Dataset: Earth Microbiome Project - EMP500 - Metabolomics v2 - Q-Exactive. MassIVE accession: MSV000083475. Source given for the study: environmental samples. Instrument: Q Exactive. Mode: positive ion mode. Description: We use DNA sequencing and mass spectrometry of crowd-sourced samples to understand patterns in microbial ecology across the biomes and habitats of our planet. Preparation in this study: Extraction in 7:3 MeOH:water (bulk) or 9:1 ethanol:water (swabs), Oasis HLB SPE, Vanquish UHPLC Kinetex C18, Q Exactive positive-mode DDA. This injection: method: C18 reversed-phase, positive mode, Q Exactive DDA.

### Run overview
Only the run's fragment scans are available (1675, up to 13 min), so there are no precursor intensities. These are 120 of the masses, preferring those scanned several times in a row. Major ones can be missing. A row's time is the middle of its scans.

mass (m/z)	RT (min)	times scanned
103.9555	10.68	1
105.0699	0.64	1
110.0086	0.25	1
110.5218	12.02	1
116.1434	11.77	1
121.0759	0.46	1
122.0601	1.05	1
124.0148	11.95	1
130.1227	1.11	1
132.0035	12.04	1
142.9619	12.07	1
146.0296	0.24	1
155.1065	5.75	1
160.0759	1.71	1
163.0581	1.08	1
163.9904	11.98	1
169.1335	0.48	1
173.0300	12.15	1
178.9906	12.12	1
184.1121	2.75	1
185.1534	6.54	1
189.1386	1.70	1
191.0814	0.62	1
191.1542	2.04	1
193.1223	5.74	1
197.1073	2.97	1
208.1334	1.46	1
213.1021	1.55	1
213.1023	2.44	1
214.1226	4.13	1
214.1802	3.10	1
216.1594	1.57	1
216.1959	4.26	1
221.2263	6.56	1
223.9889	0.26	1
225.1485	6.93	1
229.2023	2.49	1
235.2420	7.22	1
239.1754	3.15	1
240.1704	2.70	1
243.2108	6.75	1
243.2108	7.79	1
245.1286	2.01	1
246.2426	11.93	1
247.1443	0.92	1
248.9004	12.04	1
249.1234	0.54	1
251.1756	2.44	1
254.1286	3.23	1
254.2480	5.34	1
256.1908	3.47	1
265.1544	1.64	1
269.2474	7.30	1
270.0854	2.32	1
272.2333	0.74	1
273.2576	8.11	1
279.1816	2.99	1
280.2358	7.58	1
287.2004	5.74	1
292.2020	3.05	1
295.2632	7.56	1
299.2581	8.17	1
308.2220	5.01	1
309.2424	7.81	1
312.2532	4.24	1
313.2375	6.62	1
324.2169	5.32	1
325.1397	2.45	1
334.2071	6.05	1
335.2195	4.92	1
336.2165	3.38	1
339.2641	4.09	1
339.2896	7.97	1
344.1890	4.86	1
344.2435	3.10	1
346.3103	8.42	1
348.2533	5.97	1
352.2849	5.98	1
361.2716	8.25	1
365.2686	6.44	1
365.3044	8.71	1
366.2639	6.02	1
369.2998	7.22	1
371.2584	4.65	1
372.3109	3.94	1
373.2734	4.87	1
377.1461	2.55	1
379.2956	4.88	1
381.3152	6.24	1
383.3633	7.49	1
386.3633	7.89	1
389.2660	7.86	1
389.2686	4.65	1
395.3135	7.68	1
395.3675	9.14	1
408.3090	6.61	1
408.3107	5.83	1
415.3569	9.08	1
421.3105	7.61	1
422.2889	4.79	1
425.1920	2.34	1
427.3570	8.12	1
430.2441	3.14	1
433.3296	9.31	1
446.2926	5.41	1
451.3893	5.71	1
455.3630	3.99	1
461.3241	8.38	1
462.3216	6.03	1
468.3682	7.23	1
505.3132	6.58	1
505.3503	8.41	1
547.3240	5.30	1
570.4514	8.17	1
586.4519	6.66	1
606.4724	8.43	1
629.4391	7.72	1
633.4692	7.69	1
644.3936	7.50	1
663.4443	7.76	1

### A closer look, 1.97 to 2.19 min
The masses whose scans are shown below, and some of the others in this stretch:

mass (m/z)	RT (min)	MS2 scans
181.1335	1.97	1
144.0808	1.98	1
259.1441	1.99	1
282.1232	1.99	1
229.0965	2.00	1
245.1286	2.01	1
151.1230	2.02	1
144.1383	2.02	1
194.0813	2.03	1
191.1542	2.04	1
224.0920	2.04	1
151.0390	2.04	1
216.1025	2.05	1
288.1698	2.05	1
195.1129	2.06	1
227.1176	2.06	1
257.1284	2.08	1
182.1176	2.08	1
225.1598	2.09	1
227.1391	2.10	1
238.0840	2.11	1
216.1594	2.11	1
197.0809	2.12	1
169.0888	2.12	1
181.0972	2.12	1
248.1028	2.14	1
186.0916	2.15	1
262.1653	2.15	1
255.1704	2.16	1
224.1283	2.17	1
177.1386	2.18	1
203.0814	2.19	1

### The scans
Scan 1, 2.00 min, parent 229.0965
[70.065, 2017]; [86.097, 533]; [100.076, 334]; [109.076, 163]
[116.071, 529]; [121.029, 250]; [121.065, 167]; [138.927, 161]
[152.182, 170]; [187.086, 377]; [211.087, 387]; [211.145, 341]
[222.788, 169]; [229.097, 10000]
Tentative formulas, best first: C13H13N2O2+ 0.84. Under C13H13N2O2+: assigned ions: 211.087 C13H11N2O+, 187.086 C11H11N2O+, 121.065 C8H9O+, 121.029 C7H5O2+, 109.076 C6H9N2+, 70.065 C4H8N+. Neutral losses: C2H2O to 187.086.

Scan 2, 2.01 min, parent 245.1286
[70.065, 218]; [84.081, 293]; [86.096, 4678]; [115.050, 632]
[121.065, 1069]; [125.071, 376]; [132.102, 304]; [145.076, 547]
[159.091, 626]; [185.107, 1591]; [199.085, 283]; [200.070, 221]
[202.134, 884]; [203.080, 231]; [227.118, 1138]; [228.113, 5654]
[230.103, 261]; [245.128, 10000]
Best ion formula, uncertain: C14H17N2O2+. Estimated probability 0.75.
Peaks:
245.128: precursor
227.118: C14H15N2O+
185.107: C12H13N2+
159.091: C10H11N2+
145.076: C9H9N2+
125.071: C6H9N2O+
121.065: C8H9O+
115.050: C4H7N2O2+
86.096: C5H12N+
84.081: C5H10N+

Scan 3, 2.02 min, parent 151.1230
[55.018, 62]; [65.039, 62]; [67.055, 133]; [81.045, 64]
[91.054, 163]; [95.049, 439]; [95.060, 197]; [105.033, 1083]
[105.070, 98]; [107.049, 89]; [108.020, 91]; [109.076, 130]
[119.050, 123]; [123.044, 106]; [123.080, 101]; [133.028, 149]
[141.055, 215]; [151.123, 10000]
Best ion formula, uncertain: C9H15N2+. Possibly formed in the source.

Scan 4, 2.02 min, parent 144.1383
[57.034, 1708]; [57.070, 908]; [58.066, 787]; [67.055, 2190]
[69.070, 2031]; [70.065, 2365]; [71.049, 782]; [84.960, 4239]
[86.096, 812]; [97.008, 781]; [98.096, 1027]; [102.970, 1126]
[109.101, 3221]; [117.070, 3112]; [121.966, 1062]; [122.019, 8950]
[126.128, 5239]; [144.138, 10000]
Likely formula C8H17NO ([M+H]+, ion C8H18NO+). Estimated probability 0.80.
Peaks:
144.138: precursor
126.128: C8H16N+
109.101: C8H13+
98.096: C6H12N+
86.096: C5H12N+
71.049: C4H7O+
70.065: C4H8N+
69.070: C5H9+
67.055: C5H7+
58.066: C3H8N+
57.070: C4H9+
57.034: C3H5O+

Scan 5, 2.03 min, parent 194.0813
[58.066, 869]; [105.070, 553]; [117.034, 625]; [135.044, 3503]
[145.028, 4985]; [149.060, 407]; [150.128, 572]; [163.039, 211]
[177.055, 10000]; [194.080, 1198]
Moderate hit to Ferulamide, COc1cc(C=CC(N)=O)ccc1O; C10H11NO3 as [M+H]+. The formula is firmer than the structure. Class: Phenylpropanoids and polyketides > Cinnamic acids and derivatives.
Peaks:
194.080: precursor
177.055: C10H9O3+
163.039: C9H7O3+
149.060: C9H9O2+
145.028: C9H5O2+
135.044: C8H7O2+
117.034: C8H5O+

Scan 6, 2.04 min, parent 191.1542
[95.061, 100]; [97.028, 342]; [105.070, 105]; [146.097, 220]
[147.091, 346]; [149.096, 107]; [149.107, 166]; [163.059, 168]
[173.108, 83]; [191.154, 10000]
Likely formula C12H18N2 ([M+H]+, ion C12H19N2+). Estimated probability 0.88.
Peaks:
191.154: precursor
149.107: C9H13N2+
147.091: C9H11N2+
146.097: C10H12N+
105.070: C8H9+
95.061: C5H7N2+

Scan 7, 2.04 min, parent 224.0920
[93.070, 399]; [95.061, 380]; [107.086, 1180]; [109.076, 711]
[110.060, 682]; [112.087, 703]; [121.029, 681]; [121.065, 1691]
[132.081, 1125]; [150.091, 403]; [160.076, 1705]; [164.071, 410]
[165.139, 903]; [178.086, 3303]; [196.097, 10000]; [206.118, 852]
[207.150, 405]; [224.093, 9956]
Likely formula C11H13NO4 ([M+H]+, ion C11H14NO4+). Estimated probability 0.82.
Peaks:
224.093: precursor
196.097: C10H14NO3+
178.086: C10H12NO2+
164.071: C9H10NO2+
160.076: C10H10NO+
150.091: C9H12NO+
132.081: C9H10N+
121.065: C8H9O+
121.029: C7H5O2+
110.060: C6H8NO+
107.086: C8H11+

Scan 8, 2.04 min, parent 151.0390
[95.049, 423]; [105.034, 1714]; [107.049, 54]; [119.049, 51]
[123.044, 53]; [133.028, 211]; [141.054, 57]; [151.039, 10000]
Ion formula C8H7O3+; adduct and structure open. Estimated probability 0.92.
Peaks:
151.039: precursor
133.028: C8H5O2+
105.034: C7H5O+
95.049: C6H7O+

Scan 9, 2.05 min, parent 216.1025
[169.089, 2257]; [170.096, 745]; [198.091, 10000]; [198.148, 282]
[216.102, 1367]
Likely formula C13H13NO2 ([M+H]+, ion C13H14NO2+). Estimated probability 0.85.
Peaks:
216.102: precursor
198.091: C13H12NO+
170.096: C12H12N+
169.089: C12H11N+•

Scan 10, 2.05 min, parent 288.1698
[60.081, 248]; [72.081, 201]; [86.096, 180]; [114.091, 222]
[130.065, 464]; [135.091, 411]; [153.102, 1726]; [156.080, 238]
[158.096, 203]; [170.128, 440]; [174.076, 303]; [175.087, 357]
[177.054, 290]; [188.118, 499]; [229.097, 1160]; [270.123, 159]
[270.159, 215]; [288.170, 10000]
Tentative formulas, best first: C16H22N3O2+ 0.62. If right, neutral C16H21N3O2, [M+H]+. Under C16H22N3O2+: assigned product ions: 270.159 C16H20N3O+, 229.097 C13H13N2O2+, 188.118 C11H14N3+, 175.087 C10H11N2O+, 170.128 C8H16N3O+, 158.096 C11H12N+, 156.080 C11H10N+, 153.102 C8H13N2O+, 135.091 C8H11N2+, 130.065 C9H8N+, 114.091 C6H12NO+, 86.096 C5H12N+, 72.081 C4H10N+, 60.081 C3H10N+. Neutral losses: H2O to 270.159, C3H9N to 229.097.

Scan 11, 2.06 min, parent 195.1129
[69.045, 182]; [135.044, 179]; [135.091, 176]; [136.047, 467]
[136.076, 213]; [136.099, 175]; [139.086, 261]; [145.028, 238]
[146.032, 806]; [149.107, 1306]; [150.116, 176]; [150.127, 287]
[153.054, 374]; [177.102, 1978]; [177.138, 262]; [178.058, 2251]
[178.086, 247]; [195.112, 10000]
Likely formula C10H14N2O2 ([M+H]+, ion C10H15N2O2+).

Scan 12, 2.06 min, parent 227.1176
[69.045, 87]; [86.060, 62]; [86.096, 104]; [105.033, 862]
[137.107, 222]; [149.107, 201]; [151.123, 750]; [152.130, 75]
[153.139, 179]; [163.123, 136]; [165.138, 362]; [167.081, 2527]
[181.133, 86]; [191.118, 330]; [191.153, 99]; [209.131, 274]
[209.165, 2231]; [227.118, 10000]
Best ion formula, uncertain: C14H15N2O+. Another ion of the same compound would help confirm this.

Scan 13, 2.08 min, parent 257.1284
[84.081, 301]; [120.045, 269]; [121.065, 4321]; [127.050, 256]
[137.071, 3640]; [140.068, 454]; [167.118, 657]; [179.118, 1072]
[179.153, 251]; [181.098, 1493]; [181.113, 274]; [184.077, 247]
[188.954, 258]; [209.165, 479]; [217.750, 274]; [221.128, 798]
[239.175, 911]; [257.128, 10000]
Best ion formula, uncertain: C15H17N2O2+. Estimated probability 0.86.
Peaks:
257.128: precursor
181.098: C9H13N2O2+
137.071: C7H9N2O+
127.050: C5H7N2O2+
121.065: C8H9O+
120.045: C7H6NO+
84.081: C5H10N+

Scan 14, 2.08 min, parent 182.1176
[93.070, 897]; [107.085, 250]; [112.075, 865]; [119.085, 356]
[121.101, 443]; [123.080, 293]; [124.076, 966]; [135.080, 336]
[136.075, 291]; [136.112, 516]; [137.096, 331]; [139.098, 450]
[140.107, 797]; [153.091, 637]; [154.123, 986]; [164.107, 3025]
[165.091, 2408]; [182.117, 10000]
Ion formula C10H16NO2+; adduct and structure open. Estimated probability 0.99.
Peaks:
182.117: precursor
165.091: C10H13O2+
164.107: C10H14NO+
154.123: C9H16NO+
153.091: C9H13O2+
140.107: C8H14NO+
137.096: C9H13O+
136.112: C9H14N+
136.075: C8H10NO+
135.080: C9H11O+
124.076: C7H10NO+
123.080: C8H11O+
119.085: C9H11+
112.075: C6H10NO+
107.085: C8H11+
93.070: C7H9+

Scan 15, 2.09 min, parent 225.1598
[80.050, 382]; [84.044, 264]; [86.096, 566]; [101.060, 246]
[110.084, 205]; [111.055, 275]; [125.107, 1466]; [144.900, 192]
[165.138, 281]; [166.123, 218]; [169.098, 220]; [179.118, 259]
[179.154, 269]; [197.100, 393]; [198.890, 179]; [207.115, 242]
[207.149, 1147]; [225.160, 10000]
Likely formula C12H20N2O2 ([M+H]+, ion C12H21N2O2+). Estimated probability 0.71.
Peaks:
225.160: precursor
207.149: C12H19N2O+
179.154: C11H19N2+
179.118: C10H15N2O+
169.098: C8H13N2O2+
166.123: C10H16NO+
165.138: C10H17N2+
125.107: C7H13N2+
111.055: C5H7N2O+
101.060: C5H9O2+
86.096: C5H12N+
84.044: C4H6NO+
80.050: C5H6N+

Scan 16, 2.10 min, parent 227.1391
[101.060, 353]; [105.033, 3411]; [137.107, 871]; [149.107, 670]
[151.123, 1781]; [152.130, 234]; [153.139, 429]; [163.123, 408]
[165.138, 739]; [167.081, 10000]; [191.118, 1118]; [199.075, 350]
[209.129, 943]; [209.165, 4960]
Likely formula C11H18N2O3 ([M+H]+, ion C11H19N2O3+). Estimated probability 0.74.
Peaks:
209.129: C11H17N2O2+
191.118: C11H15N2O+
167.081: C8H11N2O2+
165.138: C10H17N2+
163.123: C10H15N2+
153.139: C9H17N2+
151.123: C9H15N2+
149.107: C9H13N2+
137.107: C8H13N2+
105.033: C7H5O+
Structure candidates for C11H18N2O3 [M+H]+, most likely first:
Mutaaspergillic acid, CC(C)Cc1ncc(C(C)(C)O)n(O)c1=O, p=20%
CC(CO)Cc1ncc(C(C)C)n(O)c1=O (in silico), p=3%
something else, p=77%

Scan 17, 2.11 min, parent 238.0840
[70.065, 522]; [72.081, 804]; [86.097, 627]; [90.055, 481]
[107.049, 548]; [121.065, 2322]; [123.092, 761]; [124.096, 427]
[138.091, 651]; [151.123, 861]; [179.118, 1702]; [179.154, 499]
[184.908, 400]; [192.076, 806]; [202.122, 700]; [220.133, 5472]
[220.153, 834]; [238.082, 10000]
Comes out with scan 9, and together they fit one molecule, C13H13NO2, as [M+H]+ there and [M+Na]+ here. That would make the ion C13H13NNaO2+.

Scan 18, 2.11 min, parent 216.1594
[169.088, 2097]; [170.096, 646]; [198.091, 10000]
Best ion formula, uncertain: C11H22NO3+. Much of the strong signal is not assigned to this ion.

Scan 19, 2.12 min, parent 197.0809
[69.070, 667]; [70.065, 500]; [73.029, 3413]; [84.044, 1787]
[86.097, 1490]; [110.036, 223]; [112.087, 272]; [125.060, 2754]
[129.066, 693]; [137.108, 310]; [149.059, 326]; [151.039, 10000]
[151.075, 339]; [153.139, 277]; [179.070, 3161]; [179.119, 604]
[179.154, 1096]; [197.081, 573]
Neutral losses: H2O to 179.070, C2H6O to 151.039. By mass alone: 129.066 C5H9N2O2+, 125.060 C7H9O2+, 73.029 C3H5O2+, 69.070 C5H9+.

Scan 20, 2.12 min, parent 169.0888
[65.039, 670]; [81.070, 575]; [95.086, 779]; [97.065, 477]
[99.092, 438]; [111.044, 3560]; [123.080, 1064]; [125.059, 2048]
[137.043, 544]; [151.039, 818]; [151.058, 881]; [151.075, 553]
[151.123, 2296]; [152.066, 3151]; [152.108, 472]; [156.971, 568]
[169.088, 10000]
Not annotated.

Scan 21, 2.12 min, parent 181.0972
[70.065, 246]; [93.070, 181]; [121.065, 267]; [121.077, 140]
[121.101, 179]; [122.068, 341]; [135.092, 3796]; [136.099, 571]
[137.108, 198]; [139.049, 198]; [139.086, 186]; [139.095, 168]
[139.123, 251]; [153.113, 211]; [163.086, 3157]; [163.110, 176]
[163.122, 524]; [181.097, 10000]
Ion formula C9H13N2O2+; adduct and structure open. Estimated probability 1.00.
Peaks:
181.097: precursor
163.086: C9H11N2O+
139.086: C7H11N2O+
139.049: C6H7N2O2+
137.108: C8H13N2+
136.099: C8H12N2+•
135.092: C8H11N2+
121.065: C8H9O+
93.070: C7H9+
70.065: C4H8N+

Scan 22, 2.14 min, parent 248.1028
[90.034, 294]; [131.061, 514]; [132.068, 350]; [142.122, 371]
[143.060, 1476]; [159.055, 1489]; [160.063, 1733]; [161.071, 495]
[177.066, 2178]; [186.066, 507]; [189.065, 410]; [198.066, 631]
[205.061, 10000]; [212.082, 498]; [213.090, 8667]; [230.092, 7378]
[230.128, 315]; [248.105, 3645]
Likely formula C12H13N3O3 ([M+H]+, ion C12H14N3O3+). Estimated probability 0.93.
Peaks:
248.105: precursor
230.092: C12H12N3O2+
213.090: C12H11N3O+•
212.082: C12H10N3O+
205.061: C10H9N2O3+
198.066: C11H8N3O+
189.065: C10H9N2O2+
186.066: C10H8N3O+
177.066: C9H9N2O2+
161.071: C9H9N2O+
160.063: C9H8N2O+•
159.055: C9H7N2O+
143.060: C9H7N2+
131.061: C8H7N2+
Structure candidates for C12H13N3O3 [M+H]+, most likely first:
Cc1c(C(=O)NCCO)nc2ccccc2[n+]1[O-], p=45%
Cc1nc2ccccc2[n+]([O-])c1C(=O)NCCO, p=5%
something else, p=50%

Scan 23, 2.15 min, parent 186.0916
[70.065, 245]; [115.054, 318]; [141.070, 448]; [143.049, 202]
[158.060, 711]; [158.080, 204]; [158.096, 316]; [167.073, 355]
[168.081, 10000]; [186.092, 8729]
Likely formula C12H11NO ([M+H]+, ion C12H12NO+). Estimated probability 0.71.
Peaks:
186.092: precursor
168.081: C12H10N+
158.060: C10H8NO+
141.070: C11H9+

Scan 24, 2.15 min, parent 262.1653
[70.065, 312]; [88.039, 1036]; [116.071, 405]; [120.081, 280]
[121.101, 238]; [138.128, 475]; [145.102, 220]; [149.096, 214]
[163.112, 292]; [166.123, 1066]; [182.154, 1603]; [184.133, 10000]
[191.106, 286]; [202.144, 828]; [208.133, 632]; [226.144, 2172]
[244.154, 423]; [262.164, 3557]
Ion formula C12H24NO5+; adduct and structure open. Estimated probability 1.00.
Peaks:
262.164: precursor
244.154: C12H22NO4+
226.144: C12H20NO3+
208.133: C12H18NO2+
202.144: C10H20NO3+
184.133: C10H18NO2+
182.154: C11H20NO+
166.123: C10H16NO+
138.128: C9H16N+
116.071: C5H10NO2+
88.039: C3H6NO2+

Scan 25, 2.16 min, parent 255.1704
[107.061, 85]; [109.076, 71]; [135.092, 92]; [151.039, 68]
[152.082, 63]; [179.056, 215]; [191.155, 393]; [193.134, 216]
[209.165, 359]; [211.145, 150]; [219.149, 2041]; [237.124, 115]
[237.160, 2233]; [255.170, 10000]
Likely formula C13H22N2O3 ([M+H]+, ion C13H23N2O3+). Estimated probability 0.71.
Peaks:
255.170: precursor
237.160: C13H21N2O2+
219.149: C13H19N2O+
211.145: C11H19N2O2+
209.165: C12H21N2O+
193.134: C11H17N2O+
191.155: C12H19N2+
135.092: C8H11N2+
Structure candidates for C13H22N2O3 [M+H]+, most likely first:
O=C(O)CCCCCCCCC(O)c1cnc[nH]1 (in silico), p=11%
something else, p=89%

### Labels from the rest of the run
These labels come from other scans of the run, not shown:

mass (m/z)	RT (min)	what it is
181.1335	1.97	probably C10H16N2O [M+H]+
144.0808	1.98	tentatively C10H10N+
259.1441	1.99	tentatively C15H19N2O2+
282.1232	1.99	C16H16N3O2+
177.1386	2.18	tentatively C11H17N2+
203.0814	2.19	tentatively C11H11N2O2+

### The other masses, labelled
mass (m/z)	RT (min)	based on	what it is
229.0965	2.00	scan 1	unknown
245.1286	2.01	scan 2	tentatively C14H17N2O2+
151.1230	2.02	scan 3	tentatively C9H15N2+
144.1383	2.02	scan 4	probably C8H17NO [M+H]+
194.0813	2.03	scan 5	tentatively Ferulamide or an isomer, C10H11NO3 [M+H]+
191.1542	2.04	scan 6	probably C12H18N2 [M+H]+
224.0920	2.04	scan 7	probably C11H13NO4 [M+H]+
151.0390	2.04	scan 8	C8H7O3+
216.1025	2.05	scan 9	probably C13H13NO2 [M+H]+
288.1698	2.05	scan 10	unknown
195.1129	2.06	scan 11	probably C10H14N2O2 [M+H]+
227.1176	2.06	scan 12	tentatively C14H15N2O+
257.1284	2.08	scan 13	tentatively C15H17N2O2+
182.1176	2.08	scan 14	C10H16NO2+
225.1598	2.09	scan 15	probably C12H20N2O2 [M+H]+
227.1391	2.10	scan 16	probably C11H18N2O3 [M+H]+
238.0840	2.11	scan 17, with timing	probably [M+Na]+ of the molecule that gives 216.1025 (C13H13NO2)
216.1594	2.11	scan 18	tentatively C11H22NO3+ (the spectrum may be mixed)
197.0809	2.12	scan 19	unknown
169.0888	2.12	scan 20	unknown
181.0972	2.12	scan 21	C9H13N2O2+
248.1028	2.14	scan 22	probably C12H13N3O3 [M+H]+
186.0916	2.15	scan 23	probably C12H11NO [M+H]+
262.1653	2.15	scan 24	C12H24NO5+
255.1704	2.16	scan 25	probably C13H22N2O3 [M+H]+
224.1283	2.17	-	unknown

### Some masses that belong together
- At 2.05 min, 2 masses probably come from one molecule, C13H13NO2: 216.1025 [M+H]+ and 238.0840 [M+Na]+.